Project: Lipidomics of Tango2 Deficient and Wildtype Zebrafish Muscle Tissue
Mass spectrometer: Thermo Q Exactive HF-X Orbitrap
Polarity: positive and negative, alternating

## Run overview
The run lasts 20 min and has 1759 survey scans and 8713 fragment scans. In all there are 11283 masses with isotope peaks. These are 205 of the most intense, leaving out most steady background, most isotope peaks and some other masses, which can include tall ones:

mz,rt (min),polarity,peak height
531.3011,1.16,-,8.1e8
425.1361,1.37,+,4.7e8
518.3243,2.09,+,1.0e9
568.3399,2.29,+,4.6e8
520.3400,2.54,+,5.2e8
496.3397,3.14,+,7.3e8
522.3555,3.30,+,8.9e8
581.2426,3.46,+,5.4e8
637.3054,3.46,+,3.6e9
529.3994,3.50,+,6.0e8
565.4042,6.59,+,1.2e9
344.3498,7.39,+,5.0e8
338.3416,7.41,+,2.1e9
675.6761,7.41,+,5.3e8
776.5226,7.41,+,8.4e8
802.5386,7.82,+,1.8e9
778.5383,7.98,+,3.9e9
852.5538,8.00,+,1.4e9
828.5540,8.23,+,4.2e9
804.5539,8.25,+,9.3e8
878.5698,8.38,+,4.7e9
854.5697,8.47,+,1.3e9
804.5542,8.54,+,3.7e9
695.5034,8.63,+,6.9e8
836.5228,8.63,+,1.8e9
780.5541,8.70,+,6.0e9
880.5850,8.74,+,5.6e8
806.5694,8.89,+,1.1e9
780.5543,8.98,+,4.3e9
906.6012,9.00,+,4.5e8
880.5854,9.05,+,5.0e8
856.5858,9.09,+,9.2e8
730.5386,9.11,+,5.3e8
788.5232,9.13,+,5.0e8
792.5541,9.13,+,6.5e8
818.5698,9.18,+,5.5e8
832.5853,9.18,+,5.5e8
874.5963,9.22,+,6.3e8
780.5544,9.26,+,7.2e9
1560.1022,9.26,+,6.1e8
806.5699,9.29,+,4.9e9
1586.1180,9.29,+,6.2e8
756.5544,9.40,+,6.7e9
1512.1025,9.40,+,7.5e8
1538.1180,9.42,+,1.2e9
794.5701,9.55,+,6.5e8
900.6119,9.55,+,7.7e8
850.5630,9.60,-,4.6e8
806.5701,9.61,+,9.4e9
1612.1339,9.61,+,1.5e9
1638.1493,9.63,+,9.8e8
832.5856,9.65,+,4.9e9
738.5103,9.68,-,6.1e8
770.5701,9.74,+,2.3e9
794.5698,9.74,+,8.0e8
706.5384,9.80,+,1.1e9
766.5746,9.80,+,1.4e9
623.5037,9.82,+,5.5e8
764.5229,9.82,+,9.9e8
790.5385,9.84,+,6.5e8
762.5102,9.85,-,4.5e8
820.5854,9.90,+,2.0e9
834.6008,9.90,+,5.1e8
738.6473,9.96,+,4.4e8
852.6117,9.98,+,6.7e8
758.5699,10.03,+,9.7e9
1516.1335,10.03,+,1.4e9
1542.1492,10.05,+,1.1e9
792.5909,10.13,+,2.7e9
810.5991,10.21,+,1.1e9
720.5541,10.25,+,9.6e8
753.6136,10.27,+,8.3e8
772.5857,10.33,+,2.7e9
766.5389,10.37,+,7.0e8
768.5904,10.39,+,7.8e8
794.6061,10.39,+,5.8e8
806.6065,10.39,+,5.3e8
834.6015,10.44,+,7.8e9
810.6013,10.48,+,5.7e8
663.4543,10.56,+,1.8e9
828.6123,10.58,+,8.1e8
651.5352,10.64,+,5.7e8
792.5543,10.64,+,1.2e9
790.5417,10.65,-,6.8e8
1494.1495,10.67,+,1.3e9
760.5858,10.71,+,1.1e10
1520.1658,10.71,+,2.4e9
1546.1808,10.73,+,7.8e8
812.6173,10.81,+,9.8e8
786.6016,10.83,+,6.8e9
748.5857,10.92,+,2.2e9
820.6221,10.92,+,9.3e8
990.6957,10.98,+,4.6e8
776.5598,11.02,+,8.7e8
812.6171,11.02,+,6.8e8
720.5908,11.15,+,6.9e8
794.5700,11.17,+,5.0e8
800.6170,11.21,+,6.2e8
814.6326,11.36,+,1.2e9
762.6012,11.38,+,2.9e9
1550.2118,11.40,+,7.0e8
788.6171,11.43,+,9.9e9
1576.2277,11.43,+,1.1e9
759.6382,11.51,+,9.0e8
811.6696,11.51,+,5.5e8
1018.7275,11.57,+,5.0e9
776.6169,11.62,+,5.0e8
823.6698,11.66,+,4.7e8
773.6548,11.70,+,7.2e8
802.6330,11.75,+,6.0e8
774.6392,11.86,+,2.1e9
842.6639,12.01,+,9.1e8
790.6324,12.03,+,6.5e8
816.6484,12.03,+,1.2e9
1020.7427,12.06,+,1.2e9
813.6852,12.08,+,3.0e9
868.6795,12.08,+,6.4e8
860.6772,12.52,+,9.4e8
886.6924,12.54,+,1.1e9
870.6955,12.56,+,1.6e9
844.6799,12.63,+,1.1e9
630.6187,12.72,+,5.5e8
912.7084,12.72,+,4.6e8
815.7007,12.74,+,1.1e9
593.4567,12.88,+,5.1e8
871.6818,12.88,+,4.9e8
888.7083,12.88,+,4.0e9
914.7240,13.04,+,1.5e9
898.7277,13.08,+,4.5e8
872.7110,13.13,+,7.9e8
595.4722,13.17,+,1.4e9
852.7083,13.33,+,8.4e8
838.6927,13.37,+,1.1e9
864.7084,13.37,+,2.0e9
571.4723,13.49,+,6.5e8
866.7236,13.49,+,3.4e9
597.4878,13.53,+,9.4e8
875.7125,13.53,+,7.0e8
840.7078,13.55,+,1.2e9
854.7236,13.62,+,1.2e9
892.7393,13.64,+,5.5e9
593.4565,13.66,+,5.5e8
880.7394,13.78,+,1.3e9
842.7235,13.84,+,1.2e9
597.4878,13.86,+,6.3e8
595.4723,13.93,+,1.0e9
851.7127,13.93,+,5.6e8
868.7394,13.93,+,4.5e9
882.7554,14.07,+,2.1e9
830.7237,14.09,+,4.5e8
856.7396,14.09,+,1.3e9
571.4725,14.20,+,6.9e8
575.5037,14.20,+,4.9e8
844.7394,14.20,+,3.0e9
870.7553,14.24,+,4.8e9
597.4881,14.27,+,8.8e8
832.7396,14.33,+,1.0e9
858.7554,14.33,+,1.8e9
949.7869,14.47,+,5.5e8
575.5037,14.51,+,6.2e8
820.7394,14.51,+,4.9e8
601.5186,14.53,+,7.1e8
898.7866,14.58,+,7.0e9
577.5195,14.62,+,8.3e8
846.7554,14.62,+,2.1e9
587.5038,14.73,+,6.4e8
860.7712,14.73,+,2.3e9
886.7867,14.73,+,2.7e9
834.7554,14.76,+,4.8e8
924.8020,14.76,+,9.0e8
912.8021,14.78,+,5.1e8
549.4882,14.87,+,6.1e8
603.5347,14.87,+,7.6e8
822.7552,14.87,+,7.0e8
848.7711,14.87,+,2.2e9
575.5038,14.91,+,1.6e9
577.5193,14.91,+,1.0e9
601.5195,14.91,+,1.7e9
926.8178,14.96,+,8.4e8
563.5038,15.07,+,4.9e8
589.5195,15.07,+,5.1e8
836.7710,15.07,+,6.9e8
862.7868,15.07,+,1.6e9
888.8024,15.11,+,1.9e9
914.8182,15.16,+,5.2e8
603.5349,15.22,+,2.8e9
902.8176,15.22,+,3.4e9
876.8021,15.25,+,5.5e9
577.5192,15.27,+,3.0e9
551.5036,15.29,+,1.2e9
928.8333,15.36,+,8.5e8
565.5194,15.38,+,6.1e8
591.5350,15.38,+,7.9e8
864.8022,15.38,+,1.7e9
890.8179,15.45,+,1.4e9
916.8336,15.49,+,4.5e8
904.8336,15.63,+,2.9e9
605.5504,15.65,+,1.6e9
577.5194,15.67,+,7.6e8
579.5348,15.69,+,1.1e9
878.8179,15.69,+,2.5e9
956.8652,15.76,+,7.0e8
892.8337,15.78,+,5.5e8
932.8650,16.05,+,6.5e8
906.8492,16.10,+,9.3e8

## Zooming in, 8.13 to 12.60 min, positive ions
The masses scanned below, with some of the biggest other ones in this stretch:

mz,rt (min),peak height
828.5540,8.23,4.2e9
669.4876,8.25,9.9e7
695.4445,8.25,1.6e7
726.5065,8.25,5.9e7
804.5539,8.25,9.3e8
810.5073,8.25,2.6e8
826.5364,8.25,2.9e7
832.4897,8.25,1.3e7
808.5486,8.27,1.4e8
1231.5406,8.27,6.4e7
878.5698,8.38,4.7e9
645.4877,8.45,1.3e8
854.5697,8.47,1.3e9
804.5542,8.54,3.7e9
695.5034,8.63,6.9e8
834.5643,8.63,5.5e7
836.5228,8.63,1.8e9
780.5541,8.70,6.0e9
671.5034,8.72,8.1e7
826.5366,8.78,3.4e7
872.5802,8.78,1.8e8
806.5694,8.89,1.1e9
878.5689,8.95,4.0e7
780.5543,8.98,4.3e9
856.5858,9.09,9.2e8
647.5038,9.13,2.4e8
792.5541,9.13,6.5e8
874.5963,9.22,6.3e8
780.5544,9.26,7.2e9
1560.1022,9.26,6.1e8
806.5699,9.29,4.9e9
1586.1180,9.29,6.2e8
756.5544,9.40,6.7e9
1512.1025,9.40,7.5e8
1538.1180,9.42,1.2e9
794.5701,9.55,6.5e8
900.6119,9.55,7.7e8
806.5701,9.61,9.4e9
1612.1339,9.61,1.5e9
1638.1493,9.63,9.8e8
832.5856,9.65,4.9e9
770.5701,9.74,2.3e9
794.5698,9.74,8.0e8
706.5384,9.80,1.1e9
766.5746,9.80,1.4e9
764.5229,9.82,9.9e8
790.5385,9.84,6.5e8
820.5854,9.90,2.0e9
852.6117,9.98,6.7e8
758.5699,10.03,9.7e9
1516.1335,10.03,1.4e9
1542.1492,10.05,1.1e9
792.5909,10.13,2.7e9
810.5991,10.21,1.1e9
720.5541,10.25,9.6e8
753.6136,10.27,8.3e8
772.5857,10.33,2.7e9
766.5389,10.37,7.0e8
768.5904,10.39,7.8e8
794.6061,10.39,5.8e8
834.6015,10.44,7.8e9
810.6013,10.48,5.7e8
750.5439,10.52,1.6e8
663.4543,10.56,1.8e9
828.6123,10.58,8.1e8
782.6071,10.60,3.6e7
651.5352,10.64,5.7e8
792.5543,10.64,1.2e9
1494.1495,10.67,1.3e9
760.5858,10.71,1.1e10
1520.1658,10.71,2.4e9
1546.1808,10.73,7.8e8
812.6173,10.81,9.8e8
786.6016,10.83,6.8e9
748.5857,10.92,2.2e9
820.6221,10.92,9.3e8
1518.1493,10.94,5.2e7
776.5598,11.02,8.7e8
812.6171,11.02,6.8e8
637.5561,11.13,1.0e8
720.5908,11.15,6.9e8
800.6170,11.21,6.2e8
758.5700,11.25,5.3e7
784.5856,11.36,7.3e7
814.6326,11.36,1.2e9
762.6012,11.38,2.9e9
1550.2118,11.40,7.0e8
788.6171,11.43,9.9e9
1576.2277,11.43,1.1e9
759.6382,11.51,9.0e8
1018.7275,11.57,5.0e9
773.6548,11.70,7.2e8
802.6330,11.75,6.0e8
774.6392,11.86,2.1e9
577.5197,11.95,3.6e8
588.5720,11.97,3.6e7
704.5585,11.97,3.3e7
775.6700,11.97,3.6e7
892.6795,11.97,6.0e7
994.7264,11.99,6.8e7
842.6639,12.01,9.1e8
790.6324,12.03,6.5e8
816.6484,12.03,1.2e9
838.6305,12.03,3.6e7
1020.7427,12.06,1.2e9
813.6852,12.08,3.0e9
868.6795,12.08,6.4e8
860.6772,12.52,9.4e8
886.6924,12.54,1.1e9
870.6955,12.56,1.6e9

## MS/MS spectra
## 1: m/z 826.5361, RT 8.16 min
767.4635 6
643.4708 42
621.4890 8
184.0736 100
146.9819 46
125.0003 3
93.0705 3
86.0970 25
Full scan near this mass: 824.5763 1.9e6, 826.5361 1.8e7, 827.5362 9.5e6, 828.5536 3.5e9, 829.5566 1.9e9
Best ion formula, uncertain: C46H78NNaO8P+. Class: Glycerophospholipids.
Peaks:
  m/z 767.4635 C43H69NaO8P+ (loss of C3H9N)
  m/z 146.9819 C2H5NaO4P+
  m/z 86.0970 C5H12N+

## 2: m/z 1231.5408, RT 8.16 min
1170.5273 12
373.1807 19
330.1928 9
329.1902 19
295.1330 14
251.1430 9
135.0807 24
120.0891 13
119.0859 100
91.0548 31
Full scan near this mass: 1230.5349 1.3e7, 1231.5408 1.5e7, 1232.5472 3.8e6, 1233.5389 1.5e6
Fragments with one fitting formula: 119.0859 C9H11+, 91.0548 C7H7+. Possible markers: 91.0548 (benzyl or tropylium). No formula scored well. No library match.

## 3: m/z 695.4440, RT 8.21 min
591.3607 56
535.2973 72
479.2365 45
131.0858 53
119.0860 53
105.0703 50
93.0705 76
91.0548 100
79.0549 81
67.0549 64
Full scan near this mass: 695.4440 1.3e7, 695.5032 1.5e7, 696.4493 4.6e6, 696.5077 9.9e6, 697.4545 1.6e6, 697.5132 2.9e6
Ranked ion formulas (unconfirmed): C42H64O6P+, score 0.52. Top candidate: [M+H]+ of C42H63O6P. Assuming C42H64O6P+: fragment formulas: 591.3607 C37H52O4P+, 535.2973 C33H44O4P+, 479.2365 C29H36O4P+, 131.0858 C10H11+, 119.0860 C9H11+, 105.0703 C8H9+, 93.0705 C7H9+, 91.0548 C7H7+, 79.0549 C6H7+, 67.0549 C5H7+. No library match. The spectrum may be mixed.

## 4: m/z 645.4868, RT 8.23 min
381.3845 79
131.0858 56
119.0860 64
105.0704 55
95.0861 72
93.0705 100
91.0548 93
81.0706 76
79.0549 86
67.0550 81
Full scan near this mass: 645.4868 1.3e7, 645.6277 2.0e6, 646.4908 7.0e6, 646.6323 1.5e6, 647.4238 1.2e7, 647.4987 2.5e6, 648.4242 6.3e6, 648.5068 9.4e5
Fragments with one fitting formula: 131.0858 C10H11+, 119.0860 C9H11+, 105.0704 C8H9+, 95.0861 C7H11+, 93.0705 C7H9+, 91.0548 C7H7+, 81.0706 C6H9+, 79.0549 C6H7+, 67.0550 C5H7+. Possible markers: 91.0548 (benzyl or tropylium). Ranked ion formulas (unconfirmed): C38H65N2O6+, score 0.11. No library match.

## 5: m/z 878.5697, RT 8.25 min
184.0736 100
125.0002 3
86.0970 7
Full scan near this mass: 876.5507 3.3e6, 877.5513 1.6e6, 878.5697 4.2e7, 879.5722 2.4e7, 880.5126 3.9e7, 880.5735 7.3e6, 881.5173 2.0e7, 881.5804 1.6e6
Likely the lipid PC 44:12 (C52H80NO8P, [M+H]+).
Peaks:
  m/z 184.0736 C5H15NO4P+
  m/z 86.0970 C5H12N+

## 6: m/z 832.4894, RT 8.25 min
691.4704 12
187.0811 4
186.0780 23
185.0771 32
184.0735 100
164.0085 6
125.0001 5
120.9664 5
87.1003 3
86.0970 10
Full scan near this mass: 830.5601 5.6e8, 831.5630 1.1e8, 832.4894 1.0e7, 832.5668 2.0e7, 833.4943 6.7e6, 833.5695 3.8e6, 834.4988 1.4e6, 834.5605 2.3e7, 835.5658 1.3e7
Ion formula C47H72NNaO8P+; adduct and structure open. Class: Glycerophospholipids. This ion alone may not settle the call.
Peaks:
  m/z 164.0085 C2H8NNaO4P+
  m/z 86.0970 C5H12N+

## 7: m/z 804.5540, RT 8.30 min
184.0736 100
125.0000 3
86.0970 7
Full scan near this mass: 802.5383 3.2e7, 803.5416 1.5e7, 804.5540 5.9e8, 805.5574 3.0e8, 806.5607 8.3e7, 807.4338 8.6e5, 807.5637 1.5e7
PC 38:7, C46H78NO8P, [M+H]+; phosphatidylcholine by its class-specific fragments. Only the total of carbons and double bonds is known.
Peaks:
  m/z 184.0736 C5H15NO4P+
  m/z 86.0970 C5H12N+

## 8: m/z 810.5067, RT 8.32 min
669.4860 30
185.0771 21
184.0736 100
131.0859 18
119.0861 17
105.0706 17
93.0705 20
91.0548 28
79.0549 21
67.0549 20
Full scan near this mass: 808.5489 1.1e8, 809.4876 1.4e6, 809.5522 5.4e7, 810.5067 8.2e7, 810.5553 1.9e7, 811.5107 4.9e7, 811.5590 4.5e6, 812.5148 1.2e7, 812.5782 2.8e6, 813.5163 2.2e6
Ion formula C47H73NO8P+; adduct and structure open. Class: Glycerophospholipids.
Peaks:
  m/z 184.0736 C5H15NO4P+
  m/z 131.0859 C10H11+
  m/z 119.0861 C9H11+
  m/z 105.0706 C8H9+
  m/z 93.0705 C7H9+
  m/z 91.0548 C7H7+
  m/z 79.0549 C6H7+
  m/z 67.0549 C5H7+

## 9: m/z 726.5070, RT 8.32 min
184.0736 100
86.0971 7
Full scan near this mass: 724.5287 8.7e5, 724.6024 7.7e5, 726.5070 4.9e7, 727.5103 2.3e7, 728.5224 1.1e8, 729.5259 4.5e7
[M+H]+ of PC 32:4, C40H72NO8P (rule-based lipid annotation). Sum composition; the individual chains are not resolved.
Peaks:
  m/z 184.0736 C5H15NO4P+
  m/z 86.0971 C5H12N+

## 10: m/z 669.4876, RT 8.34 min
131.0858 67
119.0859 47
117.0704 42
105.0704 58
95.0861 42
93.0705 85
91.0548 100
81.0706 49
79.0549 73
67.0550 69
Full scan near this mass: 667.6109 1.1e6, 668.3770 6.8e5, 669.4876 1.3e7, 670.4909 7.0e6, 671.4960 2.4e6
Ranked ion formulas (unconfirmed): C45H65O4+, score 0.66. Top candidate: [M+H]+ of C45H64O4. Assuming C45H65O4+: assigned product ions: 131.0858 C10H11+, 119.0859 C9H11+, 117.0704 C9H9+, 105.0704 C8H9+, 95.0861 C7H11+, 93.0705 C7H9+, 91.0548 C7H7+, 81.0706 C6H9+, 79.0549 C6H7+, 67.0550 C5H7+. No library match.

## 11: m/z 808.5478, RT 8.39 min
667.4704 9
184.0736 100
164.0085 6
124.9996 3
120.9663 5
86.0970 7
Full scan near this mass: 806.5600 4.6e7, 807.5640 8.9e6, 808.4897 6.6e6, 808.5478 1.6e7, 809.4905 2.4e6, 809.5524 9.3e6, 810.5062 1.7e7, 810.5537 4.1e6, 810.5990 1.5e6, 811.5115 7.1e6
Best ion formula, uncertain: C45H79NO9P+.
Peaks:
  m/z 667.4704 C38H68O7P+
  m/z 184.0736 C5H15NO4P+
  m/z 86.0970 C5H12N+

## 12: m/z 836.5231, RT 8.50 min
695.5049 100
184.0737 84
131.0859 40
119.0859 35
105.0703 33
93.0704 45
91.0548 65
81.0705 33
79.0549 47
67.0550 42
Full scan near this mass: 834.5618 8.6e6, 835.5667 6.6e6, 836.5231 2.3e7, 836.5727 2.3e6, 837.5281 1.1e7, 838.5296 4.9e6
Ion formula C49H75NO8P+; adduct and structure open. Class: Glycerophospholipids.
Peaks:
  m/z 184.0737 C5H15NO4P+
  m/z 131.0859 C10H11+
  m/z 119.0859 C9H11+
  m/z 105.0703 C8H9+
  m/z 93.0704 C7H9+
  m/z 91.0548 C7H7+
  m/z 81.0705 C6H9+
  m/z 79.0549 C6H7+
  m/z 67.0550 C5H7+

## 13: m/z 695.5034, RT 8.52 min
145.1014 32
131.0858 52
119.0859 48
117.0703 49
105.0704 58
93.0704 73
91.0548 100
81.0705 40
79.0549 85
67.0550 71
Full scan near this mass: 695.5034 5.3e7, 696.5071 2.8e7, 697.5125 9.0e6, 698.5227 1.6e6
Ranked ion formulas (unconfirmed): C47H67O4+, score 0.64. Top candidate: [M+H]+ of C47H66O4. Assuming C47H67O4+: assigned ions: 145.1014 C11H13+, 131.0858 C10H11+, 119.0859 C9H11+, 117.0703 C9H9+, 105.0704 C8H9+, 93.0704 C7H9+, 91.0548 C7H7+, 81.0705 C6H9+, 79.0549 C6H7+, 67.0550 C5H7+. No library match.

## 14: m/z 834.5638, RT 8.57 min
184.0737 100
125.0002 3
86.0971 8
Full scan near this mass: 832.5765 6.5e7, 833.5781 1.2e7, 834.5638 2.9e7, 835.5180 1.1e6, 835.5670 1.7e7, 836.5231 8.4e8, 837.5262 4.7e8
Best ion formula, uncertain: C47H81NO9P+.
Peaks:
  m/z 184.0737 C5H15NO4P+
  m/z 86.0971 C5H12N+

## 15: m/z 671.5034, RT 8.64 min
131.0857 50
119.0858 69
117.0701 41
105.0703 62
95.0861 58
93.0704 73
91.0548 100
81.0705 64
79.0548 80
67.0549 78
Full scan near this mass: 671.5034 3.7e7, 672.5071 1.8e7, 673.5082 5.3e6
Best ion formula, uncertain: C45H67O4+.
Peaks:
  m/z 131.0857 C10H11+
  m/z 119.0858 C9H11+
  m/z 117.0701 C9H9+
  m/z 105.0703 C8H9+
  m/z 95.0861 C7H11+
  m/z 93.0704 C7H9+
  m/z 91.0548 C7H7+
  m/z 81.0705 C6H9+
  m/z 79.0548 C6H7+
  m/z 67.0549 C5H7+

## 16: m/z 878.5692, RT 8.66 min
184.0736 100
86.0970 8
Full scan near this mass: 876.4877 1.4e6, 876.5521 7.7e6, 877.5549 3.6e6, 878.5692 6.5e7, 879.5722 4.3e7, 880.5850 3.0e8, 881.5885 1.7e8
Likely the lipid PC 44:12 (C52H80NO8P, [M+H]+).
Peaks:
  m/z 184.0736 C5H15NO4P+
  m/z 86.0970 C5H12N+

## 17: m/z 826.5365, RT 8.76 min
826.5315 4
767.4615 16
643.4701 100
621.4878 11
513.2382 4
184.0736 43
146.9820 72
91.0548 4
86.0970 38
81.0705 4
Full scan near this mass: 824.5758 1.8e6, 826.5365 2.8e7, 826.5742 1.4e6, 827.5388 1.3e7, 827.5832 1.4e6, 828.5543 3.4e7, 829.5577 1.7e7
Ion C46H78NNaO8P+, likely [M+Na]+ of C46H78NO8P; structure open. Class: Glycerophospholipids.
Peaks:
  m/z 826.5315 precursor
  m/z 146.9820 C2H5NaO4P+
  m/z 86.0970 C5H12N+
  m/z 81.0705 C6H9+

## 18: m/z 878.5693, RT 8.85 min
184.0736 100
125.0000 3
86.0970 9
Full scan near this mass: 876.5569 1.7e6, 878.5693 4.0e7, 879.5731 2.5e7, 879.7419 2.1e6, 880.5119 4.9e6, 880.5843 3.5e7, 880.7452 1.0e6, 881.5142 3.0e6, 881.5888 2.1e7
Likely the lipid PC 44:12 (C52H80NO8P, [M+H]+).
Peaks:
  m/z 184.0736 C5H15NO4P+
  m/z 86.0970 C5H12N+

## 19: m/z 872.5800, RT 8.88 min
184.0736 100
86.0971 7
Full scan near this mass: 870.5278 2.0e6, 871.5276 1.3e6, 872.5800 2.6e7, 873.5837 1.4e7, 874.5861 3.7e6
Likely the lipid PC 42:9;O (C50H82NO9P, [M+H]+).
Peaks:
  m/z 184.0736 C5H15NO4P+
  m/z 86.0971 C5H12N+

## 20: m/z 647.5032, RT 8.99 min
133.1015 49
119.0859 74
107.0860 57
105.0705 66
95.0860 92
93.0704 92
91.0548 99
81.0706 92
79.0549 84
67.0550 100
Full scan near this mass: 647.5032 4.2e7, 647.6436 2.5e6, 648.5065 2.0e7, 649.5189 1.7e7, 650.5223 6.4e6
Ion C43H67O4+, likely [M+H-H2O]+ of C43H68O5; structure open.
Peaks:
  m/z 133.1015 C10H13+
  m/z 119.0859 C9H11+
  m/z 107.0860 C8H11+
  m/z 105.0705 C8H9+
  m/z 95.0860 C7H11+
  m/z 93.0704 C7H9+
  m/z 91.0548 C7H7+
  m/z 81.0706 C6H9+
  m/z 79.0549 C6H7+
  m/z 67.0550 C5H7+

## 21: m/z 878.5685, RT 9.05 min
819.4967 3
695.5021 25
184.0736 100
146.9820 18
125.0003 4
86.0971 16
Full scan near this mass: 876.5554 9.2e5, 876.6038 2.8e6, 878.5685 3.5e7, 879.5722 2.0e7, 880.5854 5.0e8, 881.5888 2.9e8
Best ion formula, uncertain: C50H82NNaO8P+.
Peaks:
  m/z 146.9820 C2H5NaO4P+
  m/z 86.0971 C5H12N+

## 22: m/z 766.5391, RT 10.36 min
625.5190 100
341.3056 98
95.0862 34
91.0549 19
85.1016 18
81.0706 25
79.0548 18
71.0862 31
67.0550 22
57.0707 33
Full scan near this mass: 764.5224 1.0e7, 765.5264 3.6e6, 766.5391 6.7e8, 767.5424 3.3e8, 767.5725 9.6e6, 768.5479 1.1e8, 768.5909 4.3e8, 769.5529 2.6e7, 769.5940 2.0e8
Ion formula C43H77NO8P+; adduct and structure open. Class: Glycerophospholipids.
Peaks:
  m/z 341.3056 C21H41O3+
  m/z 95.0862 C7H11+
  m/z 91.0549 C7H7+
  m/z 85.1016 C6H13+
  m/z 81.0706 C6H9+
  m/z 79.0548 C6H7+
  m/z 71.0862 C5H11+
  m/z 67.0550 C5H7+
  m/z 57.0707 C4H9+

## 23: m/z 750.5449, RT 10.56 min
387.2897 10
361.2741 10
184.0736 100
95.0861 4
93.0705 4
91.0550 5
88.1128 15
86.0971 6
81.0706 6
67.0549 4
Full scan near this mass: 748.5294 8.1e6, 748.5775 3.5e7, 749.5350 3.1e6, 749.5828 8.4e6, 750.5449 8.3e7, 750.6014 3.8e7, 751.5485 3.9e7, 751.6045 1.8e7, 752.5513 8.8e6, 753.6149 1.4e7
Best ion formula, uncertain: C43H77NO7P+. Class: Glycerophospholipids.
Peaks:
  m/z 387.2897 C25H39O3+
  m/z 361.2741 C23H37O3+
  m/z 184.0736 C5H15NO4P+
  m/z 95.0861 C7H11+
  m/z 93.0705 C7H9+
  m/z 91.0550 C7H7+
  m/z 88.1128 C5H14N+
  m/z 86.0971 C5H12N+
  m/z 81.0706 C6H9+
  m/z 67.0549 C5H7+

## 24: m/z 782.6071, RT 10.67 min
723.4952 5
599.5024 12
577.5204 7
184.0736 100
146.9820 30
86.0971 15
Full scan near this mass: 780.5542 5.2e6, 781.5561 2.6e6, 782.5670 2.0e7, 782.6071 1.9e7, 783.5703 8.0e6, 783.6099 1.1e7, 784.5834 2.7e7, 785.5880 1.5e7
Best ion formula, uncertain: C45H85NO7P+. The spectrum may be mixed.
Peaks:
  m/z 577.5204 C37H69O4+
  m/z 184.0736 C5H15NO4P+
  m/z 86.0971 C5H12N+

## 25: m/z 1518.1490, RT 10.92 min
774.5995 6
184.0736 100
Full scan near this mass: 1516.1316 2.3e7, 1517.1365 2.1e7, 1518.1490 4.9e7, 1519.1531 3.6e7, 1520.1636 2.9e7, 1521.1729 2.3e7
Likely the lipid PC 33:0 (C41H82NO8P, [2M+Na]+). This ion alone may not settle the call.

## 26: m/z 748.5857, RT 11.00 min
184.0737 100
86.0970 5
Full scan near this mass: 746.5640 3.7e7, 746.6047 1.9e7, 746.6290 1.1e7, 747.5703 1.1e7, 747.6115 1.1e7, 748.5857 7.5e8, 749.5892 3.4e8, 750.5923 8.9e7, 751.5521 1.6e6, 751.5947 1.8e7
Comes out with scan 25, and together they fit one molecule, C41H82NO8P, as [2M+Na]+ there and [M+H]+ here. Lipid: PC 33:0 (C41H82NO8P, [M+H]+). Sum composition; the individual chains are not resolved.
Peaks:
  m/z 184.0737 C5H15NO4P+
  m/z 86.0970 C5H12N+

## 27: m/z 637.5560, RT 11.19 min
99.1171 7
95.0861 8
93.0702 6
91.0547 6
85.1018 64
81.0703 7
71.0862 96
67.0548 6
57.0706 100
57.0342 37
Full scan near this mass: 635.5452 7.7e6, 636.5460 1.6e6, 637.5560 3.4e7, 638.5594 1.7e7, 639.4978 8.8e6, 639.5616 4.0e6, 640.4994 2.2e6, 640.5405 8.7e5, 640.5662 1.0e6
Ranked ion formulas (unconfirmed): C43H73O3+, score 0.90. Top candidate: [M+H]+ of C43H72O3. Assuming C43H73O3+: fragments: 99.1171 C7H15+, 95.0861 C7H11+, 93.0702 C7H9+, 91.0547 C7H7+, 85.1018 C6H13+, 81.0703 C6H9+, 71.0862 C5H11+, 67.0548 C5H7+, 57.0706 C4H9+, 57.0342 C3H5O+. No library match.

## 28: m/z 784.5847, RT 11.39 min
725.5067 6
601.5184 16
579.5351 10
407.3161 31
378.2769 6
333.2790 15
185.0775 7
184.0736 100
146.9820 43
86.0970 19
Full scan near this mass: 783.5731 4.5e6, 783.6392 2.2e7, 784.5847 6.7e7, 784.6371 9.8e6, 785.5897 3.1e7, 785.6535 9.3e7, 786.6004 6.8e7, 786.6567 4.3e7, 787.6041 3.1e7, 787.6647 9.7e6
Ion formula C42H84NNaO8P+; adduct and structure open. Class: Glycerophospholipids. This scan alone may not settle the call.
Peaks:
  m/z 601.5184 C37H70NaO4+
  m/z 146.9820 C2H5NaO4P+
  m/z 86.0970 C5H12N+

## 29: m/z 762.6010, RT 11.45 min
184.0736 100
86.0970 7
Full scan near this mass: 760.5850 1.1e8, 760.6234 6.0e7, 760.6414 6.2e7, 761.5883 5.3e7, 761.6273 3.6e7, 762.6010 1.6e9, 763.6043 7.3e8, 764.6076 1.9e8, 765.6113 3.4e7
PC 34:0, C42H84NO8P, [M+H]+; phosphatidylcholine by its class-specific fragments.
Peaks:
  m/z 184.0736 C5H15NO4P+
  m/z 86.0970 C5H12N+

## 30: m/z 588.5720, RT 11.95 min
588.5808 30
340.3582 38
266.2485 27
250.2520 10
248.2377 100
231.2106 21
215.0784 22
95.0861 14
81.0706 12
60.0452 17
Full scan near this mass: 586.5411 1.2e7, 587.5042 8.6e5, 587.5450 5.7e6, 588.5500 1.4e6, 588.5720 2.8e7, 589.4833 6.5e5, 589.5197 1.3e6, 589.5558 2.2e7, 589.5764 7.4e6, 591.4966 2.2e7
Ion formula C39H74NO2+; adduct and structure open.
Peaks:
  m/z 588.5808 precursor
  m/z 340.3582 C22H46NO+
  m/z 266.2485 C17H32NO+
  m/z 248.2377 C17H30N+
  m/z 95.0861 C7H11+
  m/z 81.0706 C6H9+
  m/z 60.0452 C2H6NO+

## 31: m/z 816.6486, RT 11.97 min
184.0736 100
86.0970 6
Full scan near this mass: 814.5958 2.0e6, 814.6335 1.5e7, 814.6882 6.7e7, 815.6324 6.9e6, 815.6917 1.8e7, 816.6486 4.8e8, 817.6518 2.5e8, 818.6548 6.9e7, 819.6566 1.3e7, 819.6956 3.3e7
Ion C46H91NO8P+, likely [M+H]+ of C46H90NO8P; structure open. Class: Glycerophospholipids.
Peaks:
  m/z 184.0736 C5H15NO4P+
  m/z 86.0970 C5H12N+

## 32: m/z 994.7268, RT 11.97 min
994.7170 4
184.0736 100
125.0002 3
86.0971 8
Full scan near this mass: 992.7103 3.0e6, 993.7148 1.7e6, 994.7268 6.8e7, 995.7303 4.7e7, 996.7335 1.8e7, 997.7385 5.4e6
Lipid PC 52:10 (C60H100NO8P, [M+H]+); chains and positions are not fixed.
Peaks:
  m/z 184.0736 C5H15NO4P+
  m/z 86.0971 C5H12N+

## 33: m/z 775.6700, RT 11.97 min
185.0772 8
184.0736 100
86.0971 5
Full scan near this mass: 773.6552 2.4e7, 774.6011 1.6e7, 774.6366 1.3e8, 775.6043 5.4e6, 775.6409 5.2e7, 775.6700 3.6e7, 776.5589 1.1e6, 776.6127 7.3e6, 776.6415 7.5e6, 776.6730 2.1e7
Ion C44H92N2O6P+, likely [M+H]+ of C44H91N2O6P; structure open. Class: Sphingolipids.
Peaks:
  m/z 184.0736 C5H15NO4P+
  m/z 86.0971 C5H12N+

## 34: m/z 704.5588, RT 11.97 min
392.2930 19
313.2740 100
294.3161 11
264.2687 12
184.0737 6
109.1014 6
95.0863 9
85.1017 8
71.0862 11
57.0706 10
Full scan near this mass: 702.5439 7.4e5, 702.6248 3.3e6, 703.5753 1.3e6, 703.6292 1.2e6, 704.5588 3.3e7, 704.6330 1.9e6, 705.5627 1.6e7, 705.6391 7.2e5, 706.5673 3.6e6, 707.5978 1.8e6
Lipid PE O-34:1 (C39H78NO7P, [M+H]+); chains and positions are not fixed.
Peaks:
  m/z 392.2930 C20H43NO4P+
  m/z 313.2740 C19H37O3+
  m/z 294.3161 C20H40N+
  m/z 264.2687 C18H34N+
  m/z 184.0737 C5H15NO4P+
  m/z 109.1014 C8H13+
  m/z 95.0863 C7H11+
  m/z 85.1017 C6H13+
  m/z 71.0862 C5H11+
  m/z 57.0706 C4H9+

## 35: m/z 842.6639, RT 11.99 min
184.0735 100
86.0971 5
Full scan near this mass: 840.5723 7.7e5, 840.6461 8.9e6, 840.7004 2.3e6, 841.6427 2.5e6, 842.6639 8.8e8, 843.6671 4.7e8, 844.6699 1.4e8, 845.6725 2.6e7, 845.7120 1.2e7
Ion C48H93NO8P+, likely [M+H]+ of C48H92NO8P; structure open. Class: Glycerophospholipids.
Peaks:
  m/z 184.0735 C5H15NO4P+
  m/z 86.0971 C5H12N+

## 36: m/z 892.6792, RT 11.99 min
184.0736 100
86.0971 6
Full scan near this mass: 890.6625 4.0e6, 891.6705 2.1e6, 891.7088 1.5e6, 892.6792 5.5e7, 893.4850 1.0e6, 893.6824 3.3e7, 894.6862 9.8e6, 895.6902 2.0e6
Lipid PC 44:5 (C52H94NO8P, [M+H]+); chains and positions are not fixed.
Peaks:
  m/z 184.0736 C5H15NO4P+
  m/z 86.0971 C5H12N+

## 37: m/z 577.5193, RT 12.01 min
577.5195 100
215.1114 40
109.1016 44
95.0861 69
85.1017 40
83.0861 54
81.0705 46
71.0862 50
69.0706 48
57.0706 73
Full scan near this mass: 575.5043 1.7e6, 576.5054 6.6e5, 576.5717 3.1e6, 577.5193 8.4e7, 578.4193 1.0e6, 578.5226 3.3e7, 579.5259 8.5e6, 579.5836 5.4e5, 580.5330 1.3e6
Best ion formula, uncertain: C37H69O4+.
Peaks:
  m/z 577.5195 precursor
  m/z 109.1016 C8H13+
  m/z 95.0861 C7H11+
  m/z 85.1017 C6H13+
  m/z 83.0861 C6H11+
  m/z 81.0705 C6H9+
  m/z 71.0862 C5H11+
  m/z 69.0706 C5H9+
  m/z 57.0706 C4H9+

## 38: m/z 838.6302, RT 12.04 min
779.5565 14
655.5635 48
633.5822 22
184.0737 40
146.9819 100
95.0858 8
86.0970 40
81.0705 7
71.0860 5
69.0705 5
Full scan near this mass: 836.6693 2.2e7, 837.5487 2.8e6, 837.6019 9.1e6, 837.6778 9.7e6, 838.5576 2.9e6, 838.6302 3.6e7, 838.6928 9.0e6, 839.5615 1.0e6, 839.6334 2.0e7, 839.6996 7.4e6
Elutes with scan 31, and the two masses fit one molecule, C46H90NO8P, as [M+H]+ there and [M+Na]+ here. Lipid PC 38:1 (C46H90NO8P, [M+Na]+); chains and positions are not fixed. This ion alone may not settle the call.
Peaks:
  m/z 779.5565 C43H81NaO8P+ (loss of C3H9N)
  m/z 655.5635 C41H76NaO4+
  m/z 146.9819 C2H5NaO4P+
  m/z 95.0858 C7H11+
  m/z 86.0970 C5H12N+
  m/z 81.0705 C6H9+
  m/z 71.0860 C5H11+
  m/z 69.0705 C5H9+

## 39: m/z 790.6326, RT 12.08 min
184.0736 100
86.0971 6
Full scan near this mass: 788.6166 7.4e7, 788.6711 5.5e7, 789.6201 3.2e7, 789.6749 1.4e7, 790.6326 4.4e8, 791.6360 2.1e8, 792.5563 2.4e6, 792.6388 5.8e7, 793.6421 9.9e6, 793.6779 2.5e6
Level 3: PC 36:0 | C44H88NO8P | [M+H]+.
Peaks:
  m/z 184.0736 C5H15NO4P+
  m/z 86.0971 C5H12N+

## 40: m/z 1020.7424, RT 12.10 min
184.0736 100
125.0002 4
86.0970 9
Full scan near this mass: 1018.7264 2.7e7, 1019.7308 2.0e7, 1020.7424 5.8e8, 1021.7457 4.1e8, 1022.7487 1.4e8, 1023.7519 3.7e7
Lipid PC 54:11 (C62H102NO8P, [M+H]+); chains and positions are not fixed.
Peaks:
  m/z 184.0736 C5H15NO4P+
  m/z 125.0002 C2H6O4P+
  m/z 86.0970 C5H12N+

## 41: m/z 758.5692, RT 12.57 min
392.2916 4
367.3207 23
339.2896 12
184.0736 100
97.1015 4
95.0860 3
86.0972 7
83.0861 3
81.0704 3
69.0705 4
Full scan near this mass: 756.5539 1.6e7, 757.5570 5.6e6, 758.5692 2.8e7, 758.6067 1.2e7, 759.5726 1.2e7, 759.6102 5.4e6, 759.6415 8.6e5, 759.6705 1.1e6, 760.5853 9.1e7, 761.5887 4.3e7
Level 3: PC 34:2 | C42H80NO8P | [M+H]+.
Peaks:
  m/z 367.3207 C23H43O3+
  m/z 339.2896 C21H39O3+
  m/z 184.0736 C5H15NO4P+
  m/z 86.0972 C5H12N+

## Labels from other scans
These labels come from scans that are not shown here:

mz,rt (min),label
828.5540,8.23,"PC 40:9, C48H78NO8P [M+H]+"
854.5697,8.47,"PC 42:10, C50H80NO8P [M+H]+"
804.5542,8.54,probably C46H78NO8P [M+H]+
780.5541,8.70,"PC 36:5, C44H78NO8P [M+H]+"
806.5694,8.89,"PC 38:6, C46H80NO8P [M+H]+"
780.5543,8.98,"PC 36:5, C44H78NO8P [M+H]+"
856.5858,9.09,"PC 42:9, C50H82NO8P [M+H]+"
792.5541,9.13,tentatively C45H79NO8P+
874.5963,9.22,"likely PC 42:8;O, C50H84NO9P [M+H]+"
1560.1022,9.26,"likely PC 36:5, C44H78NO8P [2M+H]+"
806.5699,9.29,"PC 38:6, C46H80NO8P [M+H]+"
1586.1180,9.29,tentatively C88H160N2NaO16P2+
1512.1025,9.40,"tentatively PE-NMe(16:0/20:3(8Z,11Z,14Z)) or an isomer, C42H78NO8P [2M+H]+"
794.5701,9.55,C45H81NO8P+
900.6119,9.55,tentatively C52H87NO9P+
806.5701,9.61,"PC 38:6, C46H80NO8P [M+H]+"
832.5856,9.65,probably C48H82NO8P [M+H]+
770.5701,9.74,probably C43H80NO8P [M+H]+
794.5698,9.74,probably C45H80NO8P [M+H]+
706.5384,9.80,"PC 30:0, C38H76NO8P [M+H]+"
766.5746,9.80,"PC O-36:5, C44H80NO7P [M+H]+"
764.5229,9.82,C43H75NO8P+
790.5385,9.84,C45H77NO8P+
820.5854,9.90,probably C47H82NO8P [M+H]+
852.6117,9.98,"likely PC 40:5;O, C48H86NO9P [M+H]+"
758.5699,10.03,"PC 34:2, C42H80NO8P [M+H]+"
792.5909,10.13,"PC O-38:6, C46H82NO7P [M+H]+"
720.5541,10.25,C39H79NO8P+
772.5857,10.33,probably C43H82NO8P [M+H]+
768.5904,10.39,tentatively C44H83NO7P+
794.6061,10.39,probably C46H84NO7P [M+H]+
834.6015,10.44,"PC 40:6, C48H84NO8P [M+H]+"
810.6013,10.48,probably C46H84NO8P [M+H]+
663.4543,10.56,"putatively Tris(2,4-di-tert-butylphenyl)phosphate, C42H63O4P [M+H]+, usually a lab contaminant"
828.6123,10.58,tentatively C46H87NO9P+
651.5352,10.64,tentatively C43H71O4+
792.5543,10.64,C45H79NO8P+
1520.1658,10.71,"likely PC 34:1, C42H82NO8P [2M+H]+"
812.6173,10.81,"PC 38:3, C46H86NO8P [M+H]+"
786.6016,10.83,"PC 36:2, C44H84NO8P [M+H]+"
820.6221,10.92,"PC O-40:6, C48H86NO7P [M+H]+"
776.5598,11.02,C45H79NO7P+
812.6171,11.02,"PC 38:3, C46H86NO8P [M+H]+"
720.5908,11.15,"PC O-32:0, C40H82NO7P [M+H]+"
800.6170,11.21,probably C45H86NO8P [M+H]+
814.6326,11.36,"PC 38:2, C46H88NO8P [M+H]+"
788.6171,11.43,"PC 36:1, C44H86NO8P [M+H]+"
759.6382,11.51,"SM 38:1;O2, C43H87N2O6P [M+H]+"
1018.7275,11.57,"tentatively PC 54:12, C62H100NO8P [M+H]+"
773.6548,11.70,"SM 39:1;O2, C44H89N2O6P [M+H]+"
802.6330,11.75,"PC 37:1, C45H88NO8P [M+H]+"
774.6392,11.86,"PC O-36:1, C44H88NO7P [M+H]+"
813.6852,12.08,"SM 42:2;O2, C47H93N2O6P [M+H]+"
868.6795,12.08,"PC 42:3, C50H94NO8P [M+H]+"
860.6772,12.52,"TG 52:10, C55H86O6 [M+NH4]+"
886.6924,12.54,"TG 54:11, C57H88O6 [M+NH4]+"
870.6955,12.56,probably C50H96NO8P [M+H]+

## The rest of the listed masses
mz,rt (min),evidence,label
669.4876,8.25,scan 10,unknown
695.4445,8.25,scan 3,unknown
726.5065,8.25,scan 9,"PC 32:4, C40H72NO8P [M+H]+"
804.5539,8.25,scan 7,"PC 38:7, C46H78NO8P [M+H]+"
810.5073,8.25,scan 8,C47H73NO8P+
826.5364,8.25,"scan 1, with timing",probably [M+Na]+ of the molecule that gives 804.5539 (PC 38:7)
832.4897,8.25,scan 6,probably C47H72NNaO8P+
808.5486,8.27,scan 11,tentatively C45H79NO9P+
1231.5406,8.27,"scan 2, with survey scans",probably an isotope peak of 1230.5370
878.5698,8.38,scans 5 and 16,"likely PC 44:12, C52H80NO8P [M+H]+"
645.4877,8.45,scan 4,unknown
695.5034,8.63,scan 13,unknown
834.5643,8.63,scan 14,tentatively C47H81NO9P+
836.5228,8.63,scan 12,C49H75NO8P+
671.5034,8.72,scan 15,tentatively C45H67O4+
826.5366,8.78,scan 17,probably C46H78NO8P [M+Na]+
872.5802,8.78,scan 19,"likely PC 42:9;O, C50H82NO9P [M+H]+"
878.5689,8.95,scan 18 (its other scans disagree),"likely PC 44:12, C52H80NO8P [M+H]+"
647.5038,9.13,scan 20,probably C43H68O5 [M+H-H2O]+
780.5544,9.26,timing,probably [M+H]+ of the molecule that gives 1560.1022 (likely PC 36:5)
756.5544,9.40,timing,"probably [M+H]+ of the molecule that gives 1512.1025 (tentatively PE-NMe(16:0/20:3(8Z,11Z,14Z)) or an isomer)"
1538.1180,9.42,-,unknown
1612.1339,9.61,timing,probably [2M+H]+ of the molecule that gives 806.5701 (PC 38:6)
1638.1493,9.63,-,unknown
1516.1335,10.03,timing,probably [2M+H]+ of the molecule that gives 758.5699 (PC 34:2)
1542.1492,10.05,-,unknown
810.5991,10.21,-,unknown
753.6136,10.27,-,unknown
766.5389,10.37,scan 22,C43H77NO8P+
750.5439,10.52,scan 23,tentatively C43H77NO7P+
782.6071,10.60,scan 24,tentatively C45H85NO7P+ (the spectrum may be mixed)
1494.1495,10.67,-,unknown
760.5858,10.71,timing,probably [M+H]+ of the molecule that gives 1520.1658 (likely PC 34:1)
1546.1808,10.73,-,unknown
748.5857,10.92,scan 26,"PC 33:0, C41H82NO8P [M+H]+"
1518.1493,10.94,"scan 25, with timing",probably [2M+Na]+ of the molecule that gives 748.5857 (PC 33:0)
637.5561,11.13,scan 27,unknown
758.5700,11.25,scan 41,"PC 34:2, C42H80NO8P [M+H]+"
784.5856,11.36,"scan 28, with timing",probably [M+Na]+ of the molecule that gives 762.6012 (PC 34:0)
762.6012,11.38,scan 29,"PC 34:0, C42H84NO8P [M+H]+"
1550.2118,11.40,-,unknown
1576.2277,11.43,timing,probably [2M+H]+ of the molecule that gives 788.6171 (PC 36:1)
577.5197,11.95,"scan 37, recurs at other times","tentatively C37H69O4+ (perhaps background, or a peak's tail)"
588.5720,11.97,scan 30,C39H74NO2+
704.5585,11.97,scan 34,"PE O-34:1, C39H78NO7P [M+H]+"
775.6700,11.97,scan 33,probably C44H91N2O6P [M+H]+
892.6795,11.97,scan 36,"PC 44:5, C52H94NO8P [M+H]+"
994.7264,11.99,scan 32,"PC 52:10, C60H100NO8P [M+H]+"
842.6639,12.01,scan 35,probably C48H92NO8P [M+H]+
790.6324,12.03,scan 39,"PC 36:0, C44H88NO8P [M+H]+"
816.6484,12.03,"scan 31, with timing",probably [M+H]+ of the molecule that gives 838.6305 (likely PC 38:1)
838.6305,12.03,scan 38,"likely PC 38:1, C46H90NO8P [M+Na]+"
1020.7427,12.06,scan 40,"PC 54:11, C62H102NO8P [M+H]+"

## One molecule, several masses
- At 8.25 min, 2 masses probably come from one molecule, PC 38:7 (C46H78NO8P): 804.5539 [M+H]+ and 826.5364 [M+Na]+.
- At 9.26 min, 2 masses probably come from one molecule, likely PC 36:5 (C44H78NO8P): 1560.1022 [2M+H]+ and 780.5544 [M+H]+.
- At 9.40 min, 2 masses probably come from one molecule, tentatively PE-NMe(16:0/20:3(8Z,11Z,14Z)) or an isomer (C42H78NO8P): 1512.1025 [2M+H]+ and 756.5544 [M+H]+.
- At 9.61 min, 2 masses probably come from one molecule, PC 38:6 (C46H80NO8P): 806.5701 [M+H]+ and 1612.1339 [2M+H]+.
- At 10.03 min, 2 masses probably come from one molecule, PC 34:2 (C42H80NO8P): 758.5699 [M+H]+ and 1516.1335 [2M+H]+.
- At 10.71 min, 2 masses probably come from one molecule, likely PC 34:1 (C42H82NO8P): 1520.1658 [2M+H]+ and 760.5858 [M+H]+.
- At 10.92 min, 2 masses probably come from one molecule, PC 33:0 (C41H82NO8P): 748.5857 [M+H]+ and 1518.1493 [2M+Na]+.
- At 11.38 min, 2 masses probably come from one molecule, PC 34:0 (C42H84NO8P): 762.6012 [M+H]+ and 784.5856 [M+Na]+.
- At 11.43 min, 2 masses probably come from one molecule, PC 36:1 (C44H86NO8P): 788.6171 [M+H]+ and 1576.2277 [2M+H]+.
- At 12.03 min, 2 masses probably come from one molecule, likely PC 38:1 (C46H90NO8P): 838.6305 [M+Na]+ and 816.6484 [M+H]+.